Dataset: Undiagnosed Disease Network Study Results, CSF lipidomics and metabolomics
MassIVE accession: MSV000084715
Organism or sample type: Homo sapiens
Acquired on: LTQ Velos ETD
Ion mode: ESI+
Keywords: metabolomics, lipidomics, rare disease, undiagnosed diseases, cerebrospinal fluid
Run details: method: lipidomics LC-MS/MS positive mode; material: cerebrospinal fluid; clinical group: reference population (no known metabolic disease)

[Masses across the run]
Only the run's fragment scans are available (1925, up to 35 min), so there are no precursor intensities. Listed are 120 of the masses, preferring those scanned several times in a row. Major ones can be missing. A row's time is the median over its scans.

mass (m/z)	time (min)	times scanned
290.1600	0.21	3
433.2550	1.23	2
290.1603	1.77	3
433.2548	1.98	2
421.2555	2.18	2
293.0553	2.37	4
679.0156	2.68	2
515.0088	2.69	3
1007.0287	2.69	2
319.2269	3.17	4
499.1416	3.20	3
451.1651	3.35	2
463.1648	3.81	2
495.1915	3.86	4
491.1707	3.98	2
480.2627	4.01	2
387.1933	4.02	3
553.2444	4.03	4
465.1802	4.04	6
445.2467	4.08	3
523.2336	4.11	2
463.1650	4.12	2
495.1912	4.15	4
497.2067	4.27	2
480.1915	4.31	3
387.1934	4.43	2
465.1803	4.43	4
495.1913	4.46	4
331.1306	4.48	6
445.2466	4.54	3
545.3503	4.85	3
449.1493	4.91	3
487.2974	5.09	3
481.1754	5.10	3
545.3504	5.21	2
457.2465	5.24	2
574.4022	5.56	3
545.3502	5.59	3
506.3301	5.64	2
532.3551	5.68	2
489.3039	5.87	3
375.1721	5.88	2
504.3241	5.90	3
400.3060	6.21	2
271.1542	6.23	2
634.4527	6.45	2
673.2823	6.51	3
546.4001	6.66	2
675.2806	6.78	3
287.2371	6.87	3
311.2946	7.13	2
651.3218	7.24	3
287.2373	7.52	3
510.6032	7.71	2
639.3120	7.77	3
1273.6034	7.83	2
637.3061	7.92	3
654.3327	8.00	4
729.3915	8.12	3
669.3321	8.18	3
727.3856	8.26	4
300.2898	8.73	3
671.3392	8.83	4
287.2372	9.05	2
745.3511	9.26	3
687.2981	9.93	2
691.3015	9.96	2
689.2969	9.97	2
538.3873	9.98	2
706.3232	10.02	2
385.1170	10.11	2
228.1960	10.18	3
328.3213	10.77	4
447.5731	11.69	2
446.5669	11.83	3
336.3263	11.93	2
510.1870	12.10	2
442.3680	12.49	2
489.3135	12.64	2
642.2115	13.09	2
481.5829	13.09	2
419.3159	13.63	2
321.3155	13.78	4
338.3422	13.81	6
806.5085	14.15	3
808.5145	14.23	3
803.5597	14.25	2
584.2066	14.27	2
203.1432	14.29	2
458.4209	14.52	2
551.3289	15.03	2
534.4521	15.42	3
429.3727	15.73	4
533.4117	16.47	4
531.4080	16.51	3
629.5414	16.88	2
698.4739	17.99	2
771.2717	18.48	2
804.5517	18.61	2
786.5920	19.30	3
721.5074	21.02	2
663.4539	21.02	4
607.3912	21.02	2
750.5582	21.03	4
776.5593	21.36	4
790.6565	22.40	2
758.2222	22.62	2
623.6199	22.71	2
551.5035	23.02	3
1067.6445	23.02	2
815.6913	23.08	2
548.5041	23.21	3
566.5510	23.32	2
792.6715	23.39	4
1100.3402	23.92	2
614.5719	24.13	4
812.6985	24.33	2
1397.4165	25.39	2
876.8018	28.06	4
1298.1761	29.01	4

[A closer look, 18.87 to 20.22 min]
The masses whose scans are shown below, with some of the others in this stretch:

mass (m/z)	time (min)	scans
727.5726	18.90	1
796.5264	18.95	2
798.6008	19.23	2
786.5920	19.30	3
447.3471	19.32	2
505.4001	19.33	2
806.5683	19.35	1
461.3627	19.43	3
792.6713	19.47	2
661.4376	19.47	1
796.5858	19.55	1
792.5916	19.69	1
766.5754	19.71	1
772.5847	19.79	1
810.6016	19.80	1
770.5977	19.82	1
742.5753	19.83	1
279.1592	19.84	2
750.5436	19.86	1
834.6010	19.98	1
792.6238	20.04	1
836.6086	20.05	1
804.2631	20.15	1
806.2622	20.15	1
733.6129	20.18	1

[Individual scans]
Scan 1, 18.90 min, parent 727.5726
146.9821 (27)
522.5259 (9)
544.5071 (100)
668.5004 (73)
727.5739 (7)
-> Ion C39H81N2NaO6P+, likely [M+Na]+ of C39H81N2O6P; structure open. Confidence 0.94. Likely class: Sphingolipids.
Peak formulas, by exact mass:
- m/z 727.5739 C39H81N2NaO6P+ (precursor)
- m/z 668.5004 C36H72NNaO6P+ (C3H9N lost)
- m/z 544.5071 C34H67NNaO2+
- m/z 522.5259 C34H68NO2+
- m/z 146.9821 C2H5NaO4P+

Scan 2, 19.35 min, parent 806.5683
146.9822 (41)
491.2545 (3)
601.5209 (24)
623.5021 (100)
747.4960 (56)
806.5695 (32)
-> Likely the lipid PC 36:3 (C44H82NO8P, [M+Na]+). Confidence 0.83.
Peak formulas, by exact mass:
- m/z 806.5695 C44H82NNaO8P+ (precursor)
- m/z 747.4960 C41H73NaO8P+ (C3H9N lost)
- m/z 601.5209 C39H69O4+
- m/z 146.9822 C2H5NaO4P+

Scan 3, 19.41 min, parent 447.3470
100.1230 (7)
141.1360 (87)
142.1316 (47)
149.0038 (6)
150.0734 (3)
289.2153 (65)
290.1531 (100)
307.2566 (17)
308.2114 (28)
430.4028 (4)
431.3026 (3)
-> Ion formula probably C28H47O4+. This scan alone may not settle the call. Much of the strong signal is not assigned to this ion.

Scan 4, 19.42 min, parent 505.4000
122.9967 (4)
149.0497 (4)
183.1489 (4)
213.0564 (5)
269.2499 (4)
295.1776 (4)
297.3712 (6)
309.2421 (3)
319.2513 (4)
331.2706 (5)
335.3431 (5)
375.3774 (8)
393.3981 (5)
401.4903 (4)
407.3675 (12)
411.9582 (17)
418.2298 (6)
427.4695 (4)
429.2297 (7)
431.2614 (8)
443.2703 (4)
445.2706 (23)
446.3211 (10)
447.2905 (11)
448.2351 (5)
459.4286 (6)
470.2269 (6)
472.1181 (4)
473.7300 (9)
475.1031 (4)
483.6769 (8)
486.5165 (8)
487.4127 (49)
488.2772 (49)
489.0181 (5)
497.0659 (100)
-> Ion formula probably C30H53N2O4+. This scan alone may not settle the call. Much of the strong signal is not assigned to this ion.

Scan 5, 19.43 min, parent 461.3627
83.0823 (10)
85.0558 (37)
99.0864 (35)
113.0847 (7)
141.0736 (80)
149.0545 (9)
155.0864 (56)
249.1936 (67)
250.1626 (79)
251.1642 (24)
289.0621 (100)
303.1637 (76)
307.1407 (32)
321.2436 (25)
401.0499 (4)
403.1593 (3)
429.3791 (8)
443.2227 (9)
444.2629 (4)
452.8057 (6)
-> Composition C29H49O4+; not identified further. This scan alone may not settle the call. Much of the strong signal is not assigned to this ion.

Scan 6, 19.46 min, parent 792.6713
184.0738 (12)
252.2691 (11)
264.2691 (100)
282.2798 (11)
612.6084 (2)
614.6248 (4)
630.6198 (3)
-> Likely the lipid HexCer 42:2;O2 (C48H91NO8, [M+H-H2O]+). Confidence 0.82.
Peak formulas, by exact mass:
- m/z 614.6248 C42H80NO+
- m/z 282.2798 C18H36NO+
- m/z 264.2691 C18H34N+
- m/z 252.2691 C17H34N+

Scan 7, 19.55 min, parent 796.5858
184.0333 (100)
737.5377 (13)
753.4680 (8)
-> Ion formula probably C45H83NO8P+.

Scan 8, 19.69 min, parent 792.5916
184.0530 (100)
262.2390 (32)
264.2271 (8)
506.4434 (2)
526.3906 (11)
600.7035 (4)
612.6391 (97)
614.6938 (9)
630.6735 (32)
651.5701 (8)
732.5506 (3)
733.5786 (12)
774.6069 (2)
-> Likely the lipid PC O-38:6 (C46H82NO7P, [M+H]+). This scan alone may not settle the call. Confidence 0.76.
Peak formulas, by exact mass:
- m/z 733.5786 C44H80NO5P+•
- m/z 526.3906 C33H52NO4+
- m/z 262.2390 C14H32NO3+

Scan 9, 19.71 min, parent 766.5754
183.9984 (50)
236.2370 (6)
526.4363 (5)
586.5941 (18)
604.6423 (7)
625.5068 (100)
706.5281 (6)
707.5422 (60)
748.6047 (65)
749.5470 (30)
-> Ion formula probably C44H81NO7P+. This scan alone may not settle the call.

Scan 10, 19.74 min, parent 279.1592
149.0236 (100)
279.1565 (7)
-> Ion C16H23O4+, likely [M+H]+ of C16H22O4; structure open. Confidence 0.78. Likely class: Benzene and substituted derivatives.
Chance of each structure for C16H22O4 [M+H]+:
- Dibutyl phthalate, CCCCOC(=O)c1ccccc1C(=O)OCCCC (30%)
- Diisobutyl phthalate, CC(C)COC(=O)c1ccccc1C(=O)OCC(C)C (7%)
- Octyl hydrogen phthalate, CCCCCCCCOC(=O)c1ccccc1C(=O)O (6%)
- none of these (57%)
Peak formulas, by exact mass:
- m/z 279.1565 C16H23O4+ (precursor)
- m/z 149.0236 C8H5O3+

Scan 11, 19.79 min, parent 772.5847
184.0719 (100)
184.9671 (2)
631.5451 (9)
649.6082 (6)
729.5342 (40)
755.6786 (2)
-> Ion formula probably C43H83NO8P+.

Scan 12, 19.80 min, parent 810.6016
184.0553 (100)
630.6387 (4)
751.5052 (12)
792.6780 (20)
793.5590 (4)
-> Composition C46H85NO8P+; not identified further. Much of the strong signal is not assigned to this ion.

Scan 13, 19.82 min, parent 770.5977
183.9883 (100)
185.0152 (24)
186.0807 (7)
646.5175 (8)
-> Ion formula probably C44H83NO7P+. What was isolated is the M+2 isotope of that ion.

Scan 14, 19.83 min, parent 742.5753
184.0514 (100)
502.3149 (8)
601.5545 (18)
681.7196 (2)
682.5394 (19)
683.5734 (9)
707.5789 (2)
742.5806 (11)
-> Ion formula probably C42H81NO7P+. Confidence 0.63.
Peak formulas, by exact mass:
- m/z 742.5806 C42H81NO7P+ (precursor)
- m/z 683.5734 C41H80O5P+ (CHNO2 lost)
- m/z 601.5545 C40H73O3+
- m/z 184.0514 C12H8O2+•

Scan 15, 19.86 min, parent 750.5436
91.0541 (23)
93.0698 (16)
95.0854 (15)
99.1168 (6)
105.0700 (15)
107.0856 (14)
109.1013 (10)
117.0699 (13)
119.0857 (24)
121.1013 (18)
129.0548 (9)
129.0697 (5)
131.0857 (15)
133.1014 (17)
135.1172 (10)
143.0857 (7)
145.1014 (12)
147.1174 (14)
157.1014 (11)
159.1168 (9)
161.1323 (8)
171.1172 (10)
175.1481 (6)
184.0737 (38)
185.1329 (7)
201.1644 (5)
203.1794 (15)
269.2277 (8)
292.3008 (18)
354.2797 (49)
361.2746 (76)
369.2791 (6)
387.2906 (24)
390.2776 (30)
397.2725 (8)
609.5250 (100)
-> Composition C43H77NO7P+; not identified further. Confidence 0.99. Likely class: Glycerophospholipids.
Peak formulas, by exact mass:
- m/z 609.5250 C41H69O3+
- m/z 397.2725 C19H42O6P+
- m/z 390.2776 C20H41NO4P+
- m/z 387.2906 C25H39O3+
- m/z 369.2791 C25H37O2+
- m/z 361.2746 C23H37O3+
- m/z 354.2797 C24H36NO+
- m/z 292.3008 C20H38N+
- m/z 269.2277 C20H29+
- m/z 203.1794 C15H23+
- m/z 201.1644 C15H21+
- m/z 185.1329 C14H17+
- m/z 184.0737 C5H15NO4P+
- m/z 175.1481 C13H19+
- m/z 171.1172 C13H15+
- m/z 161.1323 C12H17+
- m/z 159.1168 C12H15+
- m/z 157.1014 C12H13+
- m/z 147.1174 C11H15+
- m/z 145.1014 C11H13+
- m/z 143.0857 C11H11+
- m/z 135.1172 C10H15+
- m/z 133.1014 C10H13+
- m/z 131.0857 C10H11+
- m/z 129.0697 C10H9+
- m/z 129.0548 C6H9O3+
- m/z 121.1013 C9H13+
- m/z 119.0857 C9H11+
- m/z 117.0699 C9H9+
- m/z 109.1013 C8H13+
- m/z 107.0856 C8H11+
- m/z 105.0700 C8H9+
- m/z 99.1168 C7H15+
- m/z 95.0854 C7H11+
- m/z 93.0698 C7H9+
- m/z 91.0541 C7H7+

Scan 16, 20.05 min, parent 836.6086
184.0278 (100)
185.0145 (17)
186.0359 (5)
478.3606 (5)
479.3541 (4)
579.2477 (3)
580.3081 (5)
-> Ion formula probably C48H85NO8P+. What was isolated is the M+2 isotope of that ion. Confidence 0.68.

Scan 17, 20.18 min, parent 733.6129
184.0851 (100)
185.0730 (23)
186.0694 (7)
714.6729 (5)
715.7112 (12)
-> Ion formula probably C42H86O7P+. This scan alone may not settle the call.

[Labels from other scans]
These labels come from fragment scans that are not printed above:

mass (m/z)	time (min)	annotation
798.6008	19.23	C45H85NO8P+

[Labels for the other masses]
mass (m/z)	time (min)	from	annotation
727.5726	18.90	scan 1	probably C39H81N2O6P [M+Na]+
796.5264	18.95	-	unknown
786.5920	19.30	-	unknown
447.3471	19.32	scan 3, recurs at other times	tentatively C28H47O4+ (the spectrum may be mixed) (perhaps background, or a peak's tail)
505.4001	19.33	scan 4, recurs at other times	tentatively C30H53N2O4+ (the spectrum may be mixed) (perhaps background, or a peak's tail)
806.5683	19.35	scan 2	likely PC 36:3, C44H82NO8P [M+Na]+
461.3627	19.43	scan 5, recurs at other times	probably C29H49O4+ (the spectrum may be mixed) (perhaps background, or a peak's tail)
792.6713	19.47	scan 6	likely HexCer 42:2;O2, C48H91NO8 [M+H-H2O]+
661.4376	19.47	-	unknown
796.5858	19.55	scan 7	tentatively C45H83NO8P+
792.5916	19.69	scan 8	likely PC O-38:6, C46H82NO7P [M+H]+
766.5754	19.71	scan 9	tentatively C44H81NO7P+
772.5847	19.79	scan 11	tentatively C43H83NO8P+
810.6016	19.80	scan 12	probably C46H85NO8P+ (the spectrum may be mixed)
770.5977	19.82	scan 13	perhaps an isotope peak of C44H83NO7P+
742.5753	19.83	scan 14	tentatively C42H81NO7P+
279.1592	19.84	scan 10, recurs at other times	probably C16H22O4 [M+H]+ (perhaps background, or a peak's tail)
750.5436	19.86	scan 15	C43H77NO7P+
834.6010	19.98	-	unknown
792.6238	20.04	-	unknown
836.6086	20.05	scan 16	perhaps an isotope peak of C48H85NO8P+
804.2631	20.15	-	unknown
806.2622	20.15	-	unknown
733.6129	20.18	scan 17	tentatively C42H86O7P+